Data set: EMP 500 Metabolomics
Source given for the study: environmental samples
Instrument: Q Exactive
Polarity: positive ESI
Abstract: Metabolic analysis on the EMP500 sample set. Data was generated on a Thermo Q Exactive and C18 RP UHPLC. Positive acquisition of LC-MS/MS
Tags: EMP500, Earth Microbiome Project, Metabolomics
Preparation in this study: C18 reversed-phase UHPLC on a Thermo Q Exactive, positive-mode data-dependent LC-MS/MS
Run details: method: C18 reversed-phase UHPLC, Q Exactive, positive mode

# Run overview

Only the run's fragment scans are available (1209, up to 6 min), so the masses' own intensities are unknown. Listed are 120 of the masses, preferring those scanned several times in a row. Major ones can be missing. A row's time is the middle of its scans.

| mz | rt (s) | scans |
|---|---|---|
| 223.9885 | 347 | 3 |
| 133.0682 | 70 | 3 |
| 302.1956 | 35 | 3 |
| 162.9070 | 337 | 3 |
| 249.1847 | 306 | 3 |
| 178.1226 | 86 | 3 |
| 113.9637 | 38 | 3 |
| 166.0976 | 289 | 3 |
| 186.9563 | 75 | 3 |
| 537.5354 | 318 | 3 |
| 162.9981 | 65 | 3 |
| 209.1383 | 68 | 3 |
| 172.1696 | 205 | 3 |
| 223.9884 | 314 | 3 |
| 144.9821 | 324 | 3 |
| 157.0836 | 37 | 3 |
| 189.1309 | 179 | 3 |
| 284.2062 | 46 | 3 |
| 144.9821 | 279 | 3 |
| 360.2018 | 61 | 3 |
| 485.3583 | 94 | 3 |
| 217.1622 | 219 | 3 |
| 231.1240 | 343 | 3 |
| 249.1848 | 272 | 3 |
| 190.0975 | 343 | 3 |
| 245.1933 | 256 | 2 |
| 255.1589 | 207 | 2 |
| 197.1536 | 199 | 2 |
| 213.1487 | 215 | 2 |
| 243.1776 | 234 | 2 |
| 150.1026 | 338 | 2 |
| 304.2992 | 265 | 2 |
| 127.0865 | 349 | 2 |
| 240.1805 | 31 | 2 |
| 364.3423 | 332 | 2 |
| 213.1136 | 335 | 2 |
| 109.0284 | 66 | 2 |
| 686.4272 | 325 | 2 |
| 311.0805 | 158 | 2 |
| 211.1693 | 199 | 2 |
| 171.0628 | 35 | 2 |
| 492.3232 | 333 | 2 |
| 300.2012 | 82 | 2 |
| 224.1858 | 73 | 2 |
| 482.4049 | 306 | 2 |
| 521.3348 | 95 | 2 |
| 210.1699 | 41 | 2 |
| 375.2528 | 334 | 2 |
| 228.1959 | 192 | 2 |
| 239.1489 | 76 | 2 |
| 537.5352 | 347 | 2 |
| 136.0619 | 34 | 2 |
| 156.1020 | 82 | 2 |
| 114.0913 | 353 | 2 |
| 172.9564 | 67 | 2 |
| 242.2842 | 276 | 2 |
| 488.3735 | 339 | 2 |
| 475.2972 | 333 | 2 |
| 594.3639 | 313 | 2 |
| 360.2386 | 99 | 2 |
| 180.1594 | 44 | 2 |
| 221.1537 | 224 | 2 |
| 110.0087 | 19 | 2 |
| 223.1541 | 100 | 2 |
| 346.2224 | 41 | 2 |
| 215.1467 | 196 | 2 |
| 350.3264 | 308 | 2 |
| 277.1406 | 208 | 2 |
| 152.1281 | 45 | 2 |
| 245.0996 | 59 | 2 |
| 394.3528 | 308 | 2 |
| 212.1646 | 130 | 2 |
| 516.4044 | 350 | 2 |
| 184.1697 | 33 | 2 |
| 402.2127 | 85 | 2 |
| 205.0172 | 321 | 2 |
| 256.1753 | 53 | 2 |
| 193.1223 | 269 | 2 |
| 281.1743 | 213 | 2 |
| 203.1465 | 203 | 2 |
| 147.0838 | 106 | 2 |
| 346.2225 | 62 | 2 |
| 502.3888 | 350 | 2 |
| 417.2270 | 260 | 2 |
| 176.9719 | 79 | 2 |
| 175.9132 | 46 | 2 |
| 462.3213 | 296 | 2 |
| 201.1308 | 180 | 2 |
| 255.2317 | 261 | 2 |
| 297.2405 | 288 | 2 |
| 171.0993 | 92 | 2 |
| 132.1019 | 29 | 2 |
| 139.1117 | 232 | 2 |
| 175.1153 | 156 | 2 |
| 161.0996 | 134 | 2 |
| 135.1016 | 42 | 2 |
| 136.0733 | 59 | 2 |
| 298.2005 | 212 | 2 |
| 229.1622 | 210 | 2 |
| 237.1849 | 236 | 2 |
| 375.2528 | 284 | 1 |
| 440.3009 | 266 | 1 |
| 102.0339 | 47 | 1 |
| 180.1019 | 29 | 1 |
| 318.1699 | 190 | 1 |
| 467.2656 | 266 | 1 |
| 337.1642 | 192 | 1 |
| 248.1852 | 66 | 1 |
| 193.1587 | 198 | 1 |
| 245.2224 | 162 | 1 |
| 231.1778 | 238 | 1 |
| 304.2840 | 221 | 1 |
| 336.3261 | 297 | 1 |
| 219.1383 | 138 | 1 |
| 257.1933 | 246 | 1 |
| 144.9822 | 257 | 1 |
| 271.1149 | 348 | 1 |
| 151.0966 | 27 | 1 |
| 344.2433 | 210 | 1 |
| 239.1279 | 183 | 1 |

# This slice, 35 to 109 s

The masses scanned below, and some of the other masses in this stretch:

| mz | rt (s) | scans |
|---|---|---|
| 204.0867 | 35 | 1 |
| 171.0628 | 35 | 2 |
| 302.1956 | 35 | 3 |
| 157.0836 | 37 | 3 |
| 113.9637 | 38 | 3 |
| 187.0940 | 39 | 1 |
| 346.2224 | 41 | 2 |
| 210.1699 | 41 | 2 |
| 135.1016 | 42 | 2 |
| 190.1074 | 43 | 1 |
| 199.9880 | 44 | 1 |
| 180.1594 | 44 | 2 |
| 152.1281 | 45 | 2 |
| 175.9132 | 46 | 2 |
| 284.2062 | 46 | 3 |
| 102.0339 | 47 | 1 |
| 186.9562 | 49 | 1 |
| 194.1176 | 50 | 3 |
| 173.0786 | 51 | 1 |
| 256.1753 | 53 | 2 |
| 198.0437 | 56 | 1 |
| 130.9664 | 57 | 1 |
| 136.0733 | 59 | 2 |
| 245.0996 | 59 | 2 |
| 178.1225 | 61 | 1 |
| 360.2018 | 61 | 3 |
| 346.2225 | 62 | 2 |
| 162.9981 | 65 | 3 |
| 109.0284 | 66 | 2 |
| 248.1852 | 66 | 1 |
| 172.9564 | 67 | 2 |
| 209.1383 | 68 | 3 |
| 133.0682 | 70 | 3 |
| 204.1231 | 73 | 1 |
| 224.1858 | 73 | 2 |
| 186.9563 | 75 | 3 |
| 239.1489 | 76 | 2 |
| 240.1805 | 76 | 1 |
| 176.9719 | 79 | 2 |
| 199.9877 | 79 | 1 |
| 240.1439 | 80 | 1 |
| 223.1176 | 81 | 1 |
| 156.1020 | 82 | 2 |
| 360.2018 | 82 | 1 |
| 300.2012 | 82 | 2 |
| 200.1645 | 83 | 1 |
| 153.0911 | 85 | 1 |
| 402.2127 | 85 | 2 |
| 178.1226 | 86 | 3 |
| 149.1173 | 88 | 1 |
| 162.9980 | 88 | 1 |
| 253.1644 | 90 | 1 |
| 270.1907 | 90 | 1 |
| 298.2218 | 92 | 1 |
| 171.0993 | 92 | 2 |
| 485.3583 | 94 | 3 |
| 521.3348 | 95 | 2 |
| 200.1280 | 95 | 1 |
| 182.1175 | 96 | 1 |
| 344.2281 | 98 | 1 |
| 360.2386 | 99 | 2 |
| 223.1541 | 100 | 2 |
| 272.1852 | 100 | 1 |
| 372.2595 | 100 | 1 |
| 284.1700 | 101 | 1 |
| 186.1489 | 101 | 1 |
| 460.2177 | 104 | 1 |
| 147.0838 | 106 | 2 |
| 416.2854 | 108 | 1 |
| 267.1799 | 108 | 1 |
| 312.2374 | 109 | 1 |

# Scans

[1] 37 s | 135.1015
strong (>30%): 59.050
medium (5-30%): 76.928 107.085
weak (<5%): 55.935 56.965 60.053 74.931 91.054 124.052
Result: C6H15O3+; most likely C6H14O3 as [M+H]+. No structure assigned. (p = 0.96).
Possible structures for C6H14O3 [M+H]+ (probability):
Diglyme, COCCOCCOC: 4%
poly(propylene glycol) macromolecule, CC(O)COC(C)CO: 3%
1,1'-oxydi-2-propanol, CC(O)COCC(C)O: 3%
other: 90%

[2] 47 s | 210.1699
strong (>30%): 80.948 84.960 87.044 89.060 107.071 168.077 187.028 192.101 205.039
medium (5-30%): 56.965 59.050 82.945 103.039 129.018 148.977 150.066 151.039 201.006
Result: Ion formula probably C9H24NO4+. Much of the strong signal is not assigned to this ion.

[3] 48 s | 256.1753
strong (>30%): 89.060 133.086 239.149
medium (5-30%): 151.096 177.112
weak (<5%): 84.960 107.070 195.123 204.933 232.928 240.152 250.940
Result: Losses from the precursor: NH3 to 239.149. [M+NH4]+ of C10H22O6; best candidate, uncertain: pentaethylene glycol, OCCOCCOCCOCCOCCO. (p = 0.52).
Possible structures for C10H22O6 [M+NH4]+ (probability):
pentaethylene glycol, OCCOCCOCCOCCOCCO: 52%
other: 48%

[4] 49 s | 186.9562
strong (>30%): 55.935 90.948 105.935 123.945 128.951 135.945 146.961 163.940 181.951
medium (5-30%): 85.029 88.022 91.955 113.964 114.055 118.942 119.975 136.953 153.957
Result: Reads as inorganic or metal-containing ion. (p = 0.80)

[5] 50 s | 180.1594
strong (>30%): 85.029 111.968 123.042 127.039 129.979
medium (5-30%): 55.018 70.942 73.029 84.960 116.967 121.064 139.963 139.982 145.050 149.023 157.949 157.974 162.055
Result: Reads as inorganic or metal-containing ion. A better scan would help confirm this. (p = 0.78)

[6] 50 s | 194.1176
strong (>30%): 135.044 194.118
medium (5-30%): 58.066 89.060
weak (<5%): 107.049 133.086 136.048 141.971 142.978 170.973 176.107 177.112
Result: Losses from the precursor: C3H9N to 135.044. [M]+ of C11H16NO2; best candidate, uncertain: (4-carboxyphenyl)methyl-trimethylazanium, C[N+](C)(C)Cc1ccc(C(=O)O)cc1. (p = 0.56).
Possible structures for C11H16NO2 [M]+ (probability):
(4-carboxyphenyl)methyl-trimethylazanium, C[N+](C)(C)Cc1ccc(C(=O)O)cc1: 56%
(3-carboxyphenyl)methyl-trimethylazanium, C[N+](C)(C)Cc1cccc(C(=O)O)c1: 6%
other: 38%

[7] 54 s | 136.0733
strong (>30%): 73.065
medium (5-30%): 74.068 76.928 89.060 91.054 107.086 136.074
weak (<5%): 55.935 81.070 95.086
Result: Ion formula C6H11NNaO+; adduct and structure open. Another ion of the same compound would help confirm this. (p = 0.95)

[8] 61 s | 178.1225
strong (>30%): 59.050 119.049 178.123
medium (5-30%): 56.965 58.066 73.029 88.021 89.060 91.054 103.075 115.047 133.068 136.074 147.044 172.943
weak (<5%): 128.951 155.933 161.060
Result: C11H16NO+; most likely C11H15NO as [M+H]+. No structure assigned. (p = 0.98)

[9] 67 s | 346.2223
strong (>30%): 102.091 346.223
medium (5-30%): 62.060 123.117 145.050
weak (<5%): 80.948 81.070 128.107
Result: C17H32NO6+; most likely C17H31NO6 as [M+H]+. No structure assigned. (p = 0.99).
Possible structures for C17H31NO6 [M+H]+ (probability):
CC1(C)CC(OC(=O)CCC(=O)OCCO)CC(C)(C)N1CCO (in silico): 16%
CC1(C)CC(OCCOC(=O)CCC(=O)O)CC(C)(C)N1CCO (in silico): 5%
other: 79%

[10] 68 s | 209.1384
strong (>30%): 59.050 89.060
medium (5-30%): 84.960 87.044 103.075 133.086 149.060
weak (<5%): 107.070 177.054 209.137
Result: C9H21O5+; most likely C9H20O5 as [M+H]+. No structure assigned. (p = 0.98).
Possible structures for C9H20O5 [M+H]+ (probability):
2-[2-[2-(2-hydroxyethoxy)ethoxy]ethoxy]propan-1-ol, CC(CO)OCCOCCOCCO (in silico): 16%
COCCOCCOCCOCCO: 6%
other: 78%

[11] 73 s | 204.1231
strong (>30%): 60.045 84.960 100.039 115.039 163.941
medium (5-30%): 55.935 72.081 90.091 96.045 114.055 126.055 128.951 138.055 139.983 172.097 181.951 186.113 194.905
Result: Ion formula C9H18NO4+; adduct and structure open. (p = 0.95)

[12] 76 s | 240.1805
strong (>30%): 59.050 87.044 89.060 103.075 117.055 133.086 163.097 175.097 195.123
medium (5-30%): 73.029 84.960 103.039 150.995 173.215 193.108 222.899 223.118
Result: C10H26NO5+; most likely C10H22O5 as [M+NH4]+. No structure assigned. (p = 0.94). Likely class: Organooxygen compounds.
Possible structures for C10H22O5 [M+NH4]+ (probability):
Tetraglyme, COCCOCCOCCOCCOC: 13%
other: 87%

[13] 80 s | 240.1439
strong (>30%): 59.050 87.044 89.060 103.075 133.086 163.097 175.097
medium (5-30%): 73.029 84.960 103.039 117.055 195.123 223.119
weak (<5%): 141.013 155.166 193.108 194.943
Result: Ion formula C9H22NO6+; adduct and structure open. (p = 0.99)

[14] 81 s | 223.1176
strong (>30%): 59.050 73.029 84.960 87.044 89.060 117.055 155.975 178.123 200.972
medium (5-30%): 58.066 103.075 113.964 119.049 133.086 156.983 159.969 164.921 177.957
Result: C9H19O6+; most likely C9H18O6 as [M+H]+. No structure assigned. (p = 0.95)

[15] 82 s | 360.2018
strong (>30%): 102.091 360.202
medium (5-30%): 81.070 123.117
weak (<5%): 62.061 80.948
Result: C17H30NO7+; most likely C17H29NO7 as [M+H]+. No structure assigned. (p = 0.92).
Possible structures for C17H29NO7 [M+H]+ (probability):
CC1(C)CC(OC(=O)CC(CC(=O)O)C(=O)O)CC(C)(C)N1CCO (in silico): 13%
other: 87%

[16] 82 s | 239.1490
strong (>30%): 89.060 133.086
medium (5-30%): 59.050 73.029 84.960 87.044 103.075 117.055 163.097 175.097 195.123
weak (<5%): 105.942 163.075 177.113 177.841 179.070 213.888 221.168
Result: C10H23O6+; most likely C10H22O6 as [M+H]+. No structure assigned. (p = 0.98)

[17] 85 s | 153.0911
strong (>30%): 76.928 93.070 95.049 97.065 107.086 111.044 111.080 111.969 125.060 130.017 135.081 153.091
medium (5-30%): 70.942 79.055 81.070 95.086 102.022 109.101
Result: Ion formula C9H13O2+; adduct and structure open. (p = 1.00)

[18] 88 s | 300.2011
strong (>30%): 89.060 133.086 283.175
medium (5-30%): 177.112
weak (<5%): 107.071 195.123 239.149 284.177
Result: Hexaethylene glycol, OCCOCCOCCOCCOCCOCCO; C12H26O7, [M+NH4]+. No standard was run. (p = 0.95).
Possible structures for C12H26O7 [M+NH4]+ (probability):
Hexaethylene glycol, OCCOCCOCCOCCOCCOCCO: 95%
other: 5%

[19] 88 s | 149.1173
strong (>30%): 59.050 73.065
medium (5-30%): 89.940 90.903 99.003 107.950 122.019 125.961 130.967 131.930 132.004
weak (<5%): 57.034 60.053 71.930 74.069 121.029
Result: C7H17O3+; most likely C7H16O3 as [M+H]+. No structure assigned. (p = 0.93) Likely class: Organooxygen compounds.

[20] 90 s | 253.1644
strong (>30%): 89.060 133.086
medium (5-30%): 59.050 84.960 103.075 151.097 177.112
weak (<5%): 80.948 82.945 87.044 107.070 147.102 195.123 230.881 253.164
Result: Ion formula C11H25O6+; adduct and structure open. (p = 1.00)

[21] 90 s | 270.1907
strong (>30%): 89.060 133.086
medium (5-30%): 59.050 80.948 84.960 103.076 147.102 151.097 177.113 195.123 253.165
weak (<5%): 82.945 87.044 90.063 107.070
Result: C11H28NO6+; most likely C11H24O6 as [M+NH4]+. No structure assigned. (p = 0.99). Likely class: Organooxygen compounds.
Possible structures for C11H24O6 [M+NH4]+ (probability):
CC(CO)OCCOCCOCCOCCO (in silico): 10%
CC(O)COCCOCCOCCOCCO: 10%
2,5,8,11,14-Pentaoxahexadecan-16-ol, COCCOCCOCCOCCOCCO: 7%
other: 73%

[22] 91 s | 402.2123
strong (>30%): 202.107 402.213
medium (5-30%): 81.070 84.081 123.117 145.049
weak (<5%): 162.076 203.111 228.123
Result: C19H32NO8+; most likely C19H31NO8 as [M+H]+. No structure assigned. (p = 0.98). Likely class: Carboxylic acids and derivatives.
Possible structures for C19H31NO8 [M+H]+ (probability):
CC1(C)CC(OC(=O)CCC(=O)O)CC(C)(C)N1CCOC(=O)CCC(=O)O (in silico): 22%
other: 78%

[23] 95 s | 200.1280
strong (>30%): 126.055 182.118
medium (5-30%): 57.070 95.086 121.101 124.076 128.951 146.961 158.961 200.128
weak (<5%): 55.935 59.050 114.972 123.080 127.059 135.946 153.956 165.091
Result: C10H18NO3+; most likely C10H17NO3 as [M+H]+. No structure assigned. (p = 0.85)

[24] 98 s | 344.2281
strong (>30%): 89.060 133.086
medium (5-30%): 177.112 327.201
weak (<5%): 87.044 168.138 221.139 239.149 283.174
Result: heptaethylene glycol, OCCOCCOCCOCCOCCOCCOCCO; C14H30O8, [M+NH4]+. No standard was run. (p = 0.96). Likely class: Organooxygen compounds.
Possible structures for C14H30O8 [M+NH4]+ (probability):
heptaethylene glycol, OCCOCCOCCOCCOCCOCCOCCO: 96%
other: 4%

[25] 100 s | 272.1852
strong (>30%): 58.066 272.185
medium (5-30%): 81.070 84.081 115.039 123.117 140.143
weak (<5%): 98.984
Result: C14H26NO4+; most likely C14H25NO4 as [M+H]+. No structure assigned. (p = 0.98).
Possible structures for C14H25NO4 [M+H]+ (probability):
COC(=O)CCC(=O)OC1CC(C)(C)NC(C)(C)C1: 25%
CC1(C)CC(OC(=O)CCCC(=O)O)CC(C)(C)N1: 23%
CC(CC(=O)OC1CC(C)(C)NC(C)(C)C1)C(=O)O: 4%
other: 48%

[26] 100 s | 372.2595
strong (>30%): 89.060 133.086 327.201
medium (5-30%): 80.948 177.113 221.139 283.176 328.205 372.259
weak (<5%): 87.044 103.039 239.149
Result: C16H38NO8+; most likely C16H34O8 as [M+NH4]+. No structure assigned. (p = 0.95).
Possible structures for C16H34O8 [M+NH4]+ (probability):
CCOCCOCCOCCOCCOCCOCCOCCO: 20%
other: 80%

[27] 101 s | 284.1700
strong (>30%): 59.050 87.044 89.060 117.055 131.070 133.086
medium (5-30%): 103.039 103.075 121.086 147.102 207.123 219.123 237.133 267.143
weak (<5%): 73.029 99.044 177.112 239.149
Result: C11H26NO7+; most likely C11H22O7 as [M+NH4]+. No structure assigned. (p = 0.99)

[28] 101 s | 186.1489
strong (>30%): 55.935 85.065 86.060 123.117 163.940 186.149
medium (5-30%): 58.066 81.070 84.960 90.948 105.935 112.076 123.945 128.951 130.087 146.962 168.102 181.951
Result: Ion formula C10H20NO2+; adduct and structure open. (p = 1.00)

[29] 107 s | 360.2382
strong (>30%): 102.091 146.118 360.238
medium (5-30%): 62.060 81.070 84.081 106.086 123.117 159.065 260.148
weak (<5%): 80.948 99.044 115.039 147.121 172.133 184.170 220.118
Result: C18H34NO6+; most likely C18H33NO6 as [M+H]+. No structure assigned. (p = 0.99).
Possible structures for C18H33NO6 [M+H]+ (probability):
COC(=O)CCC(=O)OC1CC(C)(C)N(OCC(C)(C)O)C(C)(C)C1: 4%
CC(C)(O)CON1C(C)(C)CC(OC(=O)CCCC(=O)O)CC1(C)C: 3%
CC1(C)CC(O)CC(C)(C)N1CCOCCOC(=O)CCCC(=O)O (in silico): 3%
other: 90%

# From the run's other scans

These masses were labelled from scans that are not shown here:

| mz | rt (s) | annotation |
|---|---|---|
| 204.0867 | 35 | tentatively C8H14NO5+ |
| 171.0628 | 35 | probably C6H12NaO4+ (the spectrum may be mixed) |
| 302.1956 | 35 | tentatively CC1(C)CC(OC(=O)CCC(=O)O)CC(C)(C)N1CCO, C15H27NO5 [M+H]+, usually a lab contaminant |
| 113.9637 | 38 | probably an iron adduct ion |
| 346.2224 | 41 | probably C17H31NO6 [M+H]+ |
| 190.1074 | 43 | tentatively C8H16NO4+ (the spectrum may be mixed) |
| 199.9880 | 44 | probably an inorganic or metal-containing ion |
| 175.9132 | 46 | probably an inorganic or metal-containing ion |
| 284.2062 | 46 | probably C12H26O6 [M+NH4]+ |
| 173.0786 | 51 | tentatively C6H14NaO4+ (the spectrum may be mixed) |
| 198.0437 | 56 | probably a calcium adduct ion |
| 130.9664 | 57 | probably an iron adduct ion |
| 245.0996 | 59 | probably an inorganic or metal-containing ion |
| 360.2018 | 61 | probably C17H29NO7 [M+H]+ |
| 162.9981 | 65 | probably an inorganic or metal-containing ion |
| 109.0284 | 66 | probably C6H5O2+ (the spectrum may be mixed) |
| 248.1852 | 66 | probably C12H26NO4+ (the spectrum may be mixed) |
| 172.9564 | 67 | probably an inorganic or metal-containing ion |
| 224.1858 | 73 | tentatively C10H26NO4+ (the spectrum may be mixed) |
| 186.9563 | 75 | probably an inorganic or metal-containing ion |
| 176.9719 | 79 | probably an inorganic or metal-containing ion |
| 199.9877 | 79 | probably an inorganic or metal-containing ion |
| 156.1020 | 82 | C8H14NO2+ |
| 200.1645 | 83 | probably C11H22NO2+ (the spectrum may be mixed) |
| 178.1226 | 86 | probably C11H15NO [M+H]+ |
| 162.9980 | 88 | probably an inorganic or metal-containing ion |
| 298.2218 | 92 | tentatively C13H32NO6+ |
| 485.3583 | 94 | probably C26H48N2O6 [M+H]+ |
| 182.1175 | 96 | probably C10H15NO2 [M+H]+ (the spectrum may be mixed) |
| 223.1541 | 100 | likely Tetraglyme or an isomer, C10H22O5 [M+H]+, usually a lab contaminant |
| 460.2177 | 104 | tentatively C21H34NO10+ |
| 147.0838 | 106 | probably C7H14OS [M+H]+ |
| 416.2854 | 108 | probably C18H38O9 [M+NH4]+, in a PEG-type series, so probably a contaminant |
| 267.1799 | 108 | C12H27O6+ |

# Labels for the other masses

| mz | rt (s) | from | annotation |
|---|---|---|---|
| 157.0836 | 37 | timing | probably [M+Na]+ of the molecule that gives 135.1016 (C6H14O3) |
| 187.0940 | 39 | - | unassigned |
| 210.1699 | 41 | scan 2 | tentatively C9H24NO4+ (the spectrum may be mixed) |
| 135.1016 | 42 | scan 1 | probably C6H14O3 [M+H]+ |
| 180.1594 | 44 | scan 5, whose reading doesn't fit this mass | unassigned |
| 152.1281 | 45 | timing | probably [M+NH4]+ of the molecule that gives 135.1016 (C6H14O3) |
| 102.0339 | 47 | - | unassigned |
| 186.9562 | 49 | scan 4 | probably an inorganic or metal-containing ion |
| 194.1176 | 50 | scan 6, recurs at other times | tentatively (4-carboxyphenyl)methyl-trimethylazanium, C11H16NO2 [M]+, usually a lab contaminant (perhaps background, or a peak's tail) |
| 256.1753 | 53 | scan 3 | tentatively pentaethylene glycol, C10H22O6 [M+NH4]+, usually a lab contaminant |
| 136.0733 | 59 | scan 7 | probably C6H11NNaO+ |
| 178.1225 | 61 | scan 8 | probably C11H15NO [M+H]+ |
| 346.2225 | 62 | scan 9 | probably C17H31NO6 [M+H]+ |
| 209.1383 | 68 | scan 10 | probably C9H20O5 [M+H]+ |
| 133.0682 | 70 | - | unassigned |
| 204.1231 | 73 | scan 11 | C9H18NO4+ |
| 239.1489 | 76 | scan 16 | probably C10H22O6 [M+H]+ |
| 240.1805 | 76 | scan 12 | probably C10H22O5 [M+NH4]+ |
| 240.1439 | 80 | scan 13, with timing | probably [M+NH4]+ of the molecule that gives 223.1176 (C9H18O6) |
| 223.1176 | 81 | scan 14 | probably C9H18O6 [M+H]+ |
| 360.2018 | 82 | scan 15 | probably C17H29NO7 [M+H]+ |
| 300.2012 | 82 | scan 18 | Hexaethylene glycol, C12H26O7 [M+NH4]+, usually a lab contaminant |
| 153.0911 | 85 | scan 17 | C9H13O2+ |
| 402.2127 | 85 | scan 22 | probably C19H31NO8 [M+H]+ |
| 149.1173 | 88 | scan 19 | probably C7H16O3 [M+H]+ |
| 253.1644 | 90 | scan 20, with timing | probably [M+H]+ of the molecule that gives 270.1907 (C11H24O6) |
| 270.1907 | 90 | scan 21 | probably C11H24O6 [M+NH4]+ |
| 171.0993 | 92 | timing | probably [M+Na]+ of the molecule that gives 149.1173 (C7H16O3) |
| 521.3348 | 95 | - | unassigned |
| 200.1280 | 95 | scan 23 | probably C10H17NO3 [M+H]+ |
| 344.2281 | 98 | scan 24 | heptaethylene glycol, C14H30O8 [M+NH4]+, usually a lab contaminant |
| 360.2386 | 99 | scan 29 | probably C18H33NO6 [M+H]+ |
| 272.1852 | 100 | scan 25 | probably C14H25NO4 [M+H]+ |
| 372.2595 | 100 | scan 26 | probably C16H34O8 [M+NH4]+, in a PEG-type series, so probably a contaminant |
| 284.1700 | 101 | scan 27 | probably C11H22O7 [M+NH4]+ |
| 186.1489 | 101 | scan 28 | C10H20NO2+ |
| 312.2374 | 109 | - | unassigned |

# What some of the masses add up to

- At 42 s, 3 masses probably come from one molecule, C6H14O3: 135.1016 [M+H]+, 157.0836 [M+Na]+ and 152.1281 [M+NH4]+.
- At 81 s, 2 masses probably come from one molecule, C9H18O6: 223.1176 [M+H]+ and 240.1439 [M+NH4]+.
- At 88 s, 2 masses probably come from one molecule, C7H16O3: 149.1173 [M+H]+ and 171.0993 [M+Na]+.
- At 90 s, 2 masses probably come from one molecule, C11H24O6: 270.1907 [M+NH4]+ and 253.1644 [M+H]+.